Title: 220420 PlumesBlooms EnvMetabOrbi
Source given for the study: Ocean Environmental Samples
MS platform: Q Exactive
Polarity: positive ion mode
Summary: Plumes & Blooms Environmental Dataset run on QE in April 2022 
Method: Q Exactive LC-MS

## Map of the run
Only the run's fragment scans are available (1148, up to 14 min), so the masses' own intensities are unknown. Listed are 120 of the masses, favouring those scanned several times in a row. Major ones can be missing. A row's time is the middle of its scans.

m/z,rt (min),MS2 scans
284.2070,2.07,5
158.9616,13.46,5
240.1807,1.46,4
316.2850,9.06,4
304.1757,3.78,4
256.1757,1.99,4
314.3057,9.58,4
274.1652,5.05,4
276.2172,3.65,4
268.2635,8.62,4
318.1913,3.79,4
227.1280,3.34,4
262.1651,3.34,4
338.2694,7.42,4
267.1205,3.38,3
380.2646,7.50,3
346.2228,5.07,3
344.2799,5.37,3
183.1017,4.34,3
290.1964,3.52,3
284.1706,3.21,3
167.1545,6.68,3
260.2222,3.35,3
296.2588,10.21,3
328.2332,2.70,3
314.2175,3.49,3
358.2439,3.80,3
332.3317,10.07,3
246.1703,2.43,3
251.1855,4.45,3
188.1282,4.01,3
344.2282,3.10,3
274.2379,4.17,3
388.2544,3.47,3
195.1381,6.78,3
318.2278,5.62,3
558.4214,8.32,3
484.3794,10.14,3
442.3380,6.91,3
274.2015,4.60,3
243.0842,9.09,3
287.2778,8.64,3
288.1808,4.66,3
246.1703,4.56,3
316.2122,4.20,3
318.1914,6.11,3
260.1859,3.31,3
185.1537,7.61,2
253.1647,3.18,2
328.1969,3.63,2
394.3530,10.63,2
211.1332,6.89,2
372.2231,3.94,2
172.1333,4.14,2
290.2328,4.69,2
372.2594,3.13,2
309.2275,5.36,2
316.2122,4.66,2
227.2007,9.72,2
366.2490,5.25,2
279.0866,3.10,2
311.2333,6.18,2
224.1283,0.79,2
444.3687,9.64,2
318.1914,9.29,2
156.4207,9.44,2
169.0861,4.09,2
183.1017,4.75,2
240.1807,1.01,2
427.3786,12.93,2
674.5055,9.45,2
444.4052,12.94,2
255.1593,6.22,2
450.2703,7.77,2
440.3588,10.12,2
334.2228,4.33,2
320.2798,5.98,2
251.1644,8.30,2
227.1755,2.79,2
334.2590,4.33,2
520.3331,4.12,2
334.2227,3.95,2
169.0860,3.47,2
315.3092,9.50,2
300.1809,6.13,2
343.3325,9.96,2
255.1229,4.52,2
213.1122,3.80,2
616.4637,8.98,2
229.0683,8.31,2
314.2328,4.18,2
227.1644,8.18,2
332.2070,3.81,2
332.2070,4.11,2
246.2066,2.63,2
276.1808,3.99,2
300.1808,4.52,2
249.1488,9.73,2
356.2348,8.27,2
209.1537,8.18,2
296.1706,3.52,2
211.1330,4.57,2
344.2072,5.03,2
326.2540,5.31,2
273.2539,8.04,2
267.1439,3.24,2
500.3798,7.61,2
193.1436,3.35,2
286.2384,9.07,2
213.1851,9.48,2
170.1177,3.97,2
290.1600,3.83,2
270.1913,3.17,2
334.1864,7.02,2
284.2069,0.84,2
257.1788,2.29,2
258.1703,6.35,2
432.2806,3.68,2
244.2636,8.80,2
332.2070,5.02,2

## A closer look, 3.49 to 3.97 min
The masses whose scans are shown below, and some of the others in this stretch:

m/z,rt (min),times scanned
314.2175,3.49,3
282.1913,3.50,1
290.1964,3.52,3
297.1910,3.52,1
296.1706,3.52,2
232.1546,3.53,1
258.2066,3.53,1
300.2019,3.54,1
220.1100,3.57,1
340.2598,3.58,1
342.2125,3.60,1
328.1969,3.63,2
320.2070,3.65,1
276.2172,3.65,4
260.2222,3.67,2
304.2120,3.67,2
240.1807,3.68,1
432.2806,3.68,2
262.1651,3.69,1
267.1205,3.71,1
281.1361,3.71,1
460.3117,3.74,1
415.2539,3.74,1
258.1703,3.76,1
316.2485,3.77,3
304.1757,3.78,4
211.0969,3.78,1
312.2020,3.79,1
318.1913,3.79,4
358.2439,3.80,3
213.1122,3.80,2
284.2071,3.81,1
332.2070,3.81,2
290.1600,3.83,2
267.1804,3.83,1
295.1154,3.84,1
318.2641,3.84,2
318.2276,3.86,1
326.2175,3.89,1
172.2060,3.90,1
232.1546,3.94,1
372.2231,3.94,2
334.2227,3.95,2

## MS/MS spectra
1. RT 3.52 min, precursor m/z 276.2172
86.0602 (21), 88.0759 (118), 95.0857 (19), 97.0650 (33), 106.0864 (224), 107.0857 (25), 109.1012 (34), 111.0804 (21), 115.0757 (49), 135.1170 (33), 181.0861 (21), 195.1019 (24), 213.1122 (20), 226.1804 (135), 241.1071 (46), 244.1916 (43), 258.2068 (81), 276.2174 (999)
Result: Likely formula C14H29NO4 ([M+H]+, ion C14H30NO4+).
Annotated peaks: 276.2174: C14H30NO4+ (precursor); 258.2068: C14H28NO3+; 244.1916: C13H26NO3+; 226.1804: C13H24NO2+; 135.1170: C10H15+; 115.0757: C6H11O2+; 111.0804: C7H11O+; 109.1012: C8H13+; 107.0857: C8H11+; 106.0864: C4H12NO2+; 97.0650: C6H9O+; 95.0857: C7H11+; 88.0759: C4H10NO+; 86.0602: C4H8NO+

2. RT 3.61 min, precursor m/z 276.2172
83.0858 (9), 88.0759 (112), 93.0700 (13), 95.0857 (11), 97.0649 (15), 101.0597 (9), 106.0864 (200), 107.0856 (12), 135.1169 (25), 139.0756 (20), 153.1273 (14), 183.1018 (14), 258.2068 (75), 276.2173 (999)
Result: Likely formula C14H29NO4 ([M+H]+, ion C14H30NO4+). Likely class: Fatty Acyls.
Annotated peaks: 276.2173: C14H30NO4+ (precursor); 258.2068: C14H28NO3+; 139.0756: C8H11O2+; 135.1169: C10H15+; 107.0856: C8H11+; 106.0864: C4H12NO2+; 101.0597: C5H9O2+; 97.0649: C6H9O+; 95.0857: C7H11+; 93.0700: C7H9+; 88.0759: C4H10NO+; 83.0858: C6H11+

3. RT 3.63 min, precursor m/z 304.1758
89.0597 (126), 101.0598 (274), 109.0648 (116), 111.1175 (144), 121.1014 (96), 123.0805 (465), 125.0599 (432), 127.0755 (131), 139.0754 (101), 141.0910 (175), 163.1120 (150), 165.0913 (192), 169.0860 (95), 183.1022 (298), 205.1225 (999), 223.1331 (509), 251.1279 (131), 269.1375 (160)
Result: Likely formula C14H22O6 ([M+NH4]+, ion C14H26NO6+).
Annotated peaks: 251.1279: C14H19O4+; 223.1331: C13H19O3+; 205.1225: C13H17O2+; 183.1022: C10H15O3+; 169.0860: C9H13O3+; 165.0913: C10H13O2+; 163.1120: C11H15O+; 141.0910: C8H13O2+; 139.0754: C8H11O2+; 127.0755: C7H11O2+; 125.0599: C7H9O2+; 121.1014: C9H13+; 111.1175: C8H15+; 109.0648: C7H9O+; 101.0598: C5H9O2+; 89.0597: C4H9O2+

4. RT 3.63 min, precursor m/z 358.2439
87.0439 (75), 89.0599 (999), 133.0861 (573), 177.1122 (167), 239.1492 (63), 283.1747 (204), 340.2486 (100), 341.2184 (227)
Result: Likely formula C15H32O8 ([M+NH4]+, ion C15H36NO8+). Likely class: Organooxygen compounds.
Annotated peaks: 341.2184: C15H33O8+; 283.1747: C12H27O7+; 239.1492: C10H23O6+; 177.1122: C8H17O4+; 133.0861: C6H13O3+; 89.0599: C4H9O2+; 87.0439: C4H7O2+

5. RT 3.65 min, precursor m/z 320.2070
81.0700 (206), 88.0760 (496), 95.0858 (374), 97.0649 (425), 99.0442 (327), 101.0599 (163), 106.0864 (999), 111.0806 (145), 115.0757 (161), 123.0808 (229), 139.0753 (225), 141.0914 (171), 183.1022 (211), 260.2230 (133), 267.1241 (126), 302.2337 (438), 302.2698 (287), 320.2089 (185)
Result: Tentative composition C15H30NO6+.
Annotated peaks: 320.2089: C15H30NO6+ (precursor); 141.0914: C8H13O2+; 139.0753: C8H11O2+; 115.0757: C6H11O2+; 111.0806: C7H11O+; 101.0599: C5H9O2+; 99.0442: C5H7O2+; 97.0649: C6H9O+; 95.0858: C7H11+; 81.0700: C6H9+

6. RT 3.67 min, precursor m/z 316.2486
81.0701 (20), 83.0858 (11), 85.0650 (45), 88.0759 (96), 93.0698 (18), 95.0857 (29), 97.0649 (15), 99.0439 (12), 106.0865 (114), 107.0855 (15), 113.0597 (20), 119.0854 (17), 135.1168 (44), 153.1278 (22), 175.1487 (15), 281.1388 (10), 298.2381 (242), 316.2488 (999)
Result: Composition C17H34NO4+; not identified further.
Annotated peaks: 316.2488: C17H34NO4+ (precursor); 298.2381: C17H32NO3+; 153.1278: C10H17O+; 135.1168: C10H15+; 119.0854: C9H11+; 113.0597: C6H9O2+; 107.0855: C8H11+; 106.0865: C4H12NO2+; 99.0439: C5H7O2+; 97.0649: C6H9O+; 95.0857: C7H11+; 93.0698: C7H9+; 88.0759: C4H10NO+; 85.0650: C5H9O+; 83.0858: C6H11+; 81.0701: C6H9+

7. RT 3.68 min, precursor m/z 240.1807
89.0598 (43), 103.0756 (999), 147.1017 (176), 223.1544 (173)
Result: [M+NH4]+ of C10H22O5: Tetraglyme, COCCOCCOCCOCCOC. Likely class: Organooxygen compounds.
Annotated peaks: 223.1544: C10H23O5+; 147.1017: C7H15O3+; 103.0756: C5H11O2+; 89.0598: C4H9O2+
Candidates for C10H22O5 [M+NH4]+, with the chance of each: Tetraglyme, COCCOCCOCCOCCOC: 0.97; none of these: 0.03

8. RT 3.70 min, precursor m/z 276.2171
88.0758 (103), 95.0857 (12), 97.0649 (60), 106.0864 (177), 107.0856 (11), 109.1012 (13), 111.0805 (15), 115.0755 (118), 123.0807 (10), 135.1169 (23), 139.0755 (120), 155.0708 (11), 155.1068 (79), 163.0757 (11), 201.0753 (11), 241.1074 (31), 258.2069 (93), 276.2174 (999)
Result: Tentative composition C14H30NO4+.
Annotated peaks: 276.2174: C14H30NO4+ (precursor); 258.2069: C14H28NO3+; 139.0755: C8H11O2+; 135.1169: C10H15+; 115.0755: C6H11O2+; 111.0805: C7H11O+; 109.1012: C8H13+; 107.0856: C8H11+; 106.0864: C4H12NO2+; 97.0649: C6H9O+; 95.0857: C7H11+; 88.0758: C4H10NO+

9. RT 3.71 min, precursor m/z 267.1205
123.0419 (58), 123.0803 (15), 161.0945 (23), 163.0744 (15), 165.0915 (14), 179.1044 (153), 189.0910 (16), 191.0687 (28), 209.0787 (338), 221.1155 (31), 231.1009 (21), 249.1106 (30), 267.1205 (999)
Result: Likely formula C12H20O5 ([M+Na]+, ion C12H20NaO5+).
Annotated peaks: 267.1205: C12H20NaO5+ (precursor); 249.1106: C12H18NaO4+; 221.1155: C11H18NaO3+; 209.0787: C9H14NaO4+; 191.0687: C9H12NaO3+; 189.0910: C12H13O2+; 179.1044: C9H16NaO2+; 165.0915: C10H13O2+; 161.0945: C9H14NaO+; 123.0419: C5H8NaO2+

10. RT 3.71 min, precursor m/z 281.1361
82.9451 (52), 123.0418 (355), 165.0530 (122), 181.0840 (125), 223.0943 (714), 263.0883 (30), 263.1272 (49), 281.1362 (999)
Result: Likely formula C13H22O5 ([M+Na]+, ion C13H22NaO5+).
Annotated peaks: 281.1362: C13H22NaO5+ (precursor); 223.0943: C10H16NaO4+; 181.0840: C8H14NaO3+; 165.0530: C7H10NaO3+; 123.0418: C5H8NaO2+

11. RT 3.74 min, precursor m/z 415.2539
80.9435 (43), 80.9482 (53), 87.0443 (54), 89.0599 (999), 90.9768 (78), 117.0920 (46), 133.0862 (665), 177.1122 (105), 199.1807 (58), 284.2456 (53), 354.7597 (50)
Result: [M+H]+ of C18H38O10: Nonaethylene glycol, OCCOCCOCCOCCOCCOCCOCCOCCOCCO. Likely class: Organooxygen compounds.
Annotated peaks: 177.1122: C8H17O4+; 133.0862: C6H13O3+; 117.0920: C6H13O2+; 89.0599: C4H9O2+; 87.0443: C4H7O2+
Candidates for C18H38O10 [M+H]+, with the chance of each: Nonaethylene glycol, OCCOCCOCCOCCOCCOCCOCCOCCOCCO: 0.90; none of these: 0.10

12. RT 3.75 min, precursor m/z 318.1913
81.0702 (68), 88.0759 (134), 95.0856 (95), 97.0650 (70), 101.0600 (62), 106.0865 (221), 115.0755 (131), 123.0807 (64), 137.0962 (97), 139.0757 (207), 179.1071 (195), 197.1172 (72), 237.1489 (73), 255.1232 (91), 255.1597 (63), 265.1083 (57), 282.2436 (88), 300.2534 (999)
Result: Tentative composition C15H28NO6+.

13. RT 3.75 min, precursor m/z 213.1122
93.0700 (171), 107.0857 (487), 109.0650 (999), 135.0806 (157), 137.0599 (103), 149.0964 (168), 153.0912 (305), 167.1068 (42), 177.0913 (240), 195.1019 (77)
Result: Composition C11H17O4+; not identified further.
Annotated peaks: 195.1019: C11H15O3+; 177.0913: C11H13O2+; 167.1068: C10H15O2+; 153.0912: C9H13O2+; 149.0964: C10H13O+; 137.0599: C8H9O2+; 135.0806: C9H11O+; 109.0650: C7H9O+; 107.0857: C8H11+; 93.0700: C7H9+

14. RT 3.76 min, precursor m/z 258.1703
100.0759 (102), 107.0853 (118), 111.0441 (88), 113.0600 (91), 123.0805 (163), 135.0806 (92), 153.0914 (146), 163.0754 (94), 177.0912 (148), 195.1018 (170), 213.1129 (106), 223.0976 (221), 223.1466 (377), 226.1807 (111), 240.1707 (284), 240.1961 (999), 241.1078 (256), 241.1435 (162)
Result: Tentative composition C13H24NO4+. Much of the strong signal is not assigned to this ion.

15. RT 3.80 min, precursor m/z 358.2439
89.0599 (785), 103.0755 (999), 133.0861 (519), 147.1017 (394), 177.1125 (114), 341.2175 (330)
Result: [M+NH4]+ of C15H32O8, probably COCCOCCOCCOCCOCCOCCOCCO. Likely class: Organooxygen compounds.
Annotated peaks: 341.2175: C15H33O8+; 177.1125: C8H17O4+; 147.1017: C7H15O3+; 133.0861: C6H13O3+; 103.0755: C5H11O2+; 89.0599: C4H9O2+
Candidates for C15H32O8 [M+NH4]+, with the chance of each: COCCOCCOCCOCCOCCOCCOCCO: 0.76; none of these: 0.24

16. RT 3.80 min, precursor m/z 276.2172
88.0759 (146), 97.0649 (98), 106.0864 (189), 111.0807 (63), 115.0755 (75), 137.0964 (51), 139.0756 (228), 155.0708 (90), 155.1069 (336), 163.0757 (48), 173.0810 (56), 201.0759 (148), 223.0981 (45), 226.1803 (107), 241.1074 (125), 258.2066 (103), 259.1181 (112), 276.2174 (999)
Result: Tentative composition C14H30NO4+.
Annotated peaks: 276.2174: C14H30NO4+ (precursor); 258.2066: C14H28NO3+; 226.1803: C13H24NO2+; 139.0756: C8H11O2+; 137.0964: C9H13O+; 115.0755: C6H11O2+; 111.0807: C7H11O+; 106.0864: C4H12NO2+; 97.0649: C6H9O+; 88.0759: C4H10NO+

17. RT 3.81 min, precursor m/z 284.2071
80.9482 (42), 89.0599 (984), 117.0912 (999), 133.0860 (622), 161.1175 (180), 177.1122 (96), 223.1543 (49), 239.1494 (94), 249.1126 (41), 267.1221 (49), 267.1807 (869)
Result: Tentatively 3,6,9,12,15-Pentaoxaheptadecan-1-ol, CCOCCOCCOCCOCCOCCO (C12H26O6, [M+NH4]+). Likely class: Organooxygen compounds.
Annotated peaks: 267.1807: C12H27O6+; 239.1494: C10H23O6+; 223.1543: C10H23O5+; 133.0860: C6H13O3+; 117.0912: C6H13O2+; 89.0599: C4H9O2+
Candidates for C12H26O6 [M+NH4]+, with the chance of each: 3,6,9,12,15-Pentaoxaheptadecan-1-ol, CCOCCOCCOCCOCCOCCO: 0.60; none of these: 0.40

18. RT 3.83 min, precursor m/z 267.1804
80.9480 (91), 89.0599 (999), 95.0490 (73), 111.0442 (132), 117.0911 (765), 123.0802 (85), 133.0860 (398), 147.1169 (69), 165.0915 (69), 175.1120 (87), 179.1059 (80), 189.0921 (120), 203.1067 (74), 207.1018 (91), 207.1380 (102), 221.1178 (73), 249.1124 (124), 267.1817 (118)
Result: Appears at about the same time as scan 17, and together they fit one molecule, C12H26O6, as [M+NH4]+ there and [M+H]+ here. So this ion is probably C12H27O6+.
Annotated peaks: 267.1817: C12H27O6+ (precursor); 179.1059: C11H15O2+; 165.0915: C10H13O2+; 147.1169: C11H15+; 133.0860: C6H13O3+; 117.0911: C6H13O2+; 111.0442: C6H7O2+; 95.0490: C6H7O+; 89.0599: C4H9O2+
Candidates for C12H26O6 [M+H]+, with the chance of each: 3,6,9,12,15-Pentaoxaheptadecan-1-ol, CCOCCOCCOCCOCCOCCO: 0.35; none of these: 0.65

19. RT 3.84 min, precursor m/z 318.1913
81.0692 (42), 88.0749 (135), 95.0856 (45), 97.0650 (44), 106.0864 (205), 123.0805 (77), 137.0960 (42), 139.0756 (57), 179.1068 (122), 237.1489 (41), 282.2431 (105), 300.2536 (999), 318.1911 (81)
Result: Tentative composition C15H28NO6+.

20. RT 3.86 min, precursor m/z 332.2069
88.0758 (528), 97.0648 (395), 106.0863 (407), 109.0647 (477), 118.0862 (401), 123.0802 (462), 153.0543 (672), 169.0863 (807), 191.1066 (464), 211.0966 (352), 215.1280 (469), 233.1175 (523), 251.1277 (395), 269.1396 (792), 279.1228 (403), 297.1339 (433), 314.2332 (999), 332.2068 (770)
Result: Tentative composition C16H30NO6+.
Annotated peaks: 332.2068: C16H30NO6+ (precursor); 269.1396: C14H21O5+; 251.1277: C14H19O4+; 233.1175: C14H17O3+; 215.1280: C11H19O4+; 169.0863: C9H13O3+; 153.0543: C8H9O3+; 109.0647: C7H9O+; 97.0648: C6H9O+

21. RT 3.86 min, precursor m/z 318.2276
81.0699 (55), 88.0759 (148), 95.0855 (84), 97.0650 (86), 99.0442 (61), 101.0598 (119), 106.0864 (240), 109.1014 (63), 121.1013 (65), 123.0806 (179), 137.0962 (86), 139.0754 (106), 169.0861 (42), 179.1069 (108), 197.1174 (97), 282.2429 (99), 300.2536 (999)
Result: Small ions: 109.1014 C8H13+, 106.0864 C4H12NO2+, 101.0598 C5H9O2+, 99.0442 C5H7O2+, 97.0650 C6H9O+, 95.0855 C7H11+, 88.0759 C4H10NO+, 81.0699 C6H9+.

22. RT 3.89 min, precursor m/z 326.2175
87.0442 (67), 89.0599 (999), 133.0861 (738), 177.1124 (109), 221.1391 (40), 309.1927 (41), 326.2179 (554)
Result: Likely formula C14H28O7 ([M+NH4]+, ion C14H32NO7+).
Annotated peaks: 326.2179: C14H32NO7+ (precursor); 221.1391: C10H21O5+; 177.1124: C8H17O4+; 133.0861: C6H13O3+; 89.0599: C4H9O2+; 87.0442: C4H7O2+
Candidates, with the chance of each: 21-Crown-7, C1COCCOCCOCCOCCOCCOCCO1 as [M+NH4]+: 0.45; C=COCCOCCOCCOCCOCCOCCO as [M+NH4]+: 0.12; 2-methyl-1,3,6,9,12,15,18-heptaoxacycloicosane, CC1OCCOCCOCCOCCOCCOCCO1 as [M+NH4]+: 0.07; NCCOCCOCCOCCOCCOCCOCCO as [M+H]+: 0.03; none of these: 0.33

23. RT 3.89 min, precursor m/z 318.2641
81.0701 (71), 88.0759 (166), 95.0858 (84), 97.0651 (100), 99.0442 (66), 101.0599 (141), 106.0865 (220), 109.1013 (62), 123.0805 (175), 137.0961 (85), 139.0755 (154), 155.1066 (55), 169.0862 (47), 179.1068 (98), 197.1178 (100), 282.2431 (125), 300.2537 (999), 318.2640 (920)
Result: Likely formula C17H35NO4 ([M+H]+, ion C17H36NO4+).
Annotated peaks: 318.2640: C17H36NO4+ (precursor); 300.2537: C17H34NO3+; 282.2431: C17H32NO2+; 169.0862: C9H13O3+; 155.1066: C9H15O2+; 139.0755: C8H11O2+; 137.0961: C9H13O+; 109.1013: C8H13+; 106.0865: C4H12NO2+; 101.0599: C5H9O2+; 99.0442: C5H7O2+; 97.0651: C6H9O+; 95.0858: C7H11+; 88.0759: C4H10NO+; 81.0701: C6H9+

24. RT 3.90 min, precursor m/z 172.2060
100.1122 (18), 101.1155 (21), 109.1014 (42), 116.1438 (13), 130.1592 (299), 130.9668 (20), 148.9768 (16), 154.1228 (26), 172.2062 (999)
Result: Likely formula C11H25N ([M+H]+, ion C11H26N+). Likely class: Organonitrogen compounds.
Annotated peaks: 172.2062: C11H26N+ (precursor); 130.1592: C8H20N+; 116.1438: C7H18N+; 100.1122: C6H14N+
Candidates for C11H25N [M+H]+, with the chance of each: Iproheptine, CC(C)CCCC(C)NC(C)C: 0.17; N-propan-2-yloctan-1-amine, CCCCCCCCNC(C)C: 0.03; none of these: 0.80

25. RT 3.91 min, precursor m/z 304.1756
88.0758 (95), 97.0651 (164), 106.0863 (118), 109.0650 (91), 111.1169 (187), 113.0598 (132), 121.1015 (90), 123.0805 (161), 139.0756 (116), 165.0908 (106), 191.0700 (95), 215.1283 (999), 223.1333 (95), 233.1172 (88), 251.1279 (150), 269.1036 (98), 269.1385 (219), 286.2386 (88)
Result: Tentative composition C14H26NO6+.
Annotated peaks: 269.1385: C14H21O5+; 251.1279: C14H19O4+; 233.1172: C14H17O3+; 223.1333: C13H19O3+; 215.1283: C11H19O4+; 191.0700: C11H11O3+; 165.0908: C10H13O2+; 139.0756: C8H11O2+; 121.1015: C9H13+; 113.0598: C6H9O2+; 111.1169: C8H15+; 109.0650: C7H9O+; 106.0863: C4H12NO2+; 97.0651: C6H9O+; 88.0758: C4H10NO+

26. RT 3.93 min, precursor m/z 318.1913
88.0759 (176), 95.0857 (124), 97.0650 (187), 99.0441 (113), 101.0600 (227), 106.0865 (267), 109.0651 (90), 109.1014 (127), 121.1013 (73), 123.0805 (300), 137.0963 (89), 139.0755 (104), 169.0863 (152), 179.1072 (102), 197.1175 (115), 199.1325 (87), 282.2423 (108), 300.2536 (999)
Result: Tentative composition C15H28NO6+.
Annotated peaks: 199.1325: C11H19O3+; 197.1175: C11H17O3+; 169.0863: C9H13O3+; 139.0755: C8H11O2+; 137.0963: C9H13O+; 121.1013: C9H13+; 109.1014: C8H13+; 109.0651: C7H9O+; 101.0600: C5H9O2+; 99.0441: C5H7O2+; 97.0650: C6H9O+; 95.0857: C7H11+

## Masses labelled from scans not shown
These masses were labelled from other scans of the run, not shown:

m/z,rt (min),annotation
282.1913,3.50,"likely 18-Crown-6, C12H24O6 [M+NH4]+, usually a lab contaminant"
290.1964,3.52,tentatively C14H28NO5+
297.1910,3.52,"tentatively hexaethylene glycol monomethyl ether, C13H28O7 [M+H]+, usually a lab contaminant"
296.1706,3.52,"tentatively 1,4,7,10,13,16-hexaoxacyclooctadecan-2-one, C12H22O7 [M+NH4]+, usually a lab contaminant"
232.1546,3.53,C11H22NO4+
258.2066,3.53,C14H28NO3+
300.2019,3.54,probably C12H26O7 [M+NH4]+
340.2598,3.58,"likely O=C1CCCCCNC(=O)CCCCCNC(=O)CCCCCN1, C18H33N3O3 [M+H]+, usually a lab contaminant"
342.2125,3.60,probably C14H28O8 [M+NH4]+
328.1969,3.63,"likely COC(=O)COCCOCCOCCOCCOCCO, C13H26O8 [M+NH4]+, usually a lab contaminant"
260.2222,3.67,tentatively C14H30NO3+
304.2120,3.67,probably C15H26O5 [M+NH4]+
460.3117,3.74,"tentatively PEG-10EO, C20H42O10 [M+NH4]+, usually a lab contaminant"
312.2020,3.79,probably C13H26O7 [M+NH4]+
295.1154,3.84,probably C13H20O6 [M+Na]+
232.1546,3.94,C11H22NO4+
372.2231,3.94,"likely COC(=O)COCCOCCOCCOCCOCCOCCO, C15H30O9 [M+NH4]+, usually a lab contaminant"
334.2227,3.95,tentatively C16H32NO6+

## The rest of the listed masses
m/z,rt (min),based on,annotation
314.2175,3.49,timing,"probably [M+NH4]+ of the molecule that gives 297.1910 (tentatively hexaethylene glycol monomethyl ether), usually a lab contaminant"
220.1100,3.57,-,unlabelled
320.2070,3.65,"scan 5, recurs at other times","tentatively C15H30NO6+ (perhaps background, or a peak's tail)"
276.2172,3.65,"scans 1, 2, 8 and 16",probably C14H29NO4 [M+H]+
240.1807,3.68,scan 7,"Tetraglyme, C10H22O5 [M+NH4]+, usually a lab contaminant"
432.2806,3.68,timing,"probably [M+NH4]+ of the molecule that gives 415.2539 (Nonaethylene glycol), usually a lab contaminant"
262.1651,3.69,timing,probably [M+NH4]+ of the molecule that gives 267.1205 (C12H20O5)
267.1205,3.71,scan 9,probably C12H20O5 [M+Na]+
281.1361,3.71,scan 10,probably C13H22O5 [M+Na]+
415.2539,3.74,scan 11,"Nonaethylene glycol, C18H38O10 [M+H]+, usually a lab contaminant"
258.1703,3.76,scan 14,tentatively C13H24NO4+ (the spectrum may be mixed)
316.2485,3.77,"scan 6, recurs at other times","C17H34NO4+ (perhaps background, or a peak's tail)"
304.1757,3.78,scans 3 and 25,probably C14H22O6 [M+NH4]+
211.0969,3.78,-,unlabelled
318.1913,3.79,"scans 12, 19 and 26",tentatively C15H28NO6+
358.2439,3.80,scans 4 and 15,"likely COCCOCCOCCOCCOCCOCCOCCO, C15H32O8 [M+NH4]+, usually a lab contaminant"
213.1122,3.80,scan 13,C11H17O4+
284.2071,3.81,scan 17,"tentatively 3,6,9,12,15-Pentaoxaheptadecan-1-ol, C12H26O6 [M+NH4]+, usually a lab contaminant"
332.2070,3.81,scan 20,tentatively C16H30NO6+
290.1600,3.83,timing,probably [M+NH4]+ of the molecule that gives 295.1154 (C13H20O6)
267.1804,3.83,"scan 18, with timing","probably [M+H]+ of the molecule that gives 284.2071 (tentatively 3,6,9,12,15-Pentaoxaheptadecan-1-ol), usually a lab contaminant"
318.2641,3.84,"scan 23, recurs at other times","probably C17H35NO4 [M+H]+ (perhaps background, or a peak's tail)"
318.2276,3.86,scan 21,unlabelled
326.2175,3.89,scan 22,"probably C14H28O7 [M+NH4]+, in a PEG-type series, so probably a contaminant"
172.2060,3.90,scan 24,probably C11H25N [M+H]+

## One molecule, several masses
- At 3.52 min, 2 masses probably come from one molecule, tentatively hexaethylene glycol monomethyl ether (C13H28O7), usually a lab contaminant: 297.1910 [M+H]+ and 314.2175 [M+NH4]+.
- At 3.71 min, 2 masses probably come from one molecule, C12H20O5: 267.1205 [M+Na]+ and 262.1651 [M+NH4]+.
- At 3.74 min, 2 masses probably come from one molecule, Nonaethylene glycol (C18H38O10), usually a lab contaminant: 415.2539 [M+H]+ and 432.2806 [M+NH4]+.
- At 3.81 min, 2 masses probably come from one molecule, tentatively 3,6,9,12,15-Pentaoxaheptadecan-1-ol (C12H26O6), usually a lab contaminant: 284.2071 [M+NH4]+ and 267.1804 [M+H]+.
- At 3.84 min, 2 masses probably come from one molecule, C13H20O6: 295.1154 [M+Na]+ and 290.1600 [M+NH4]+.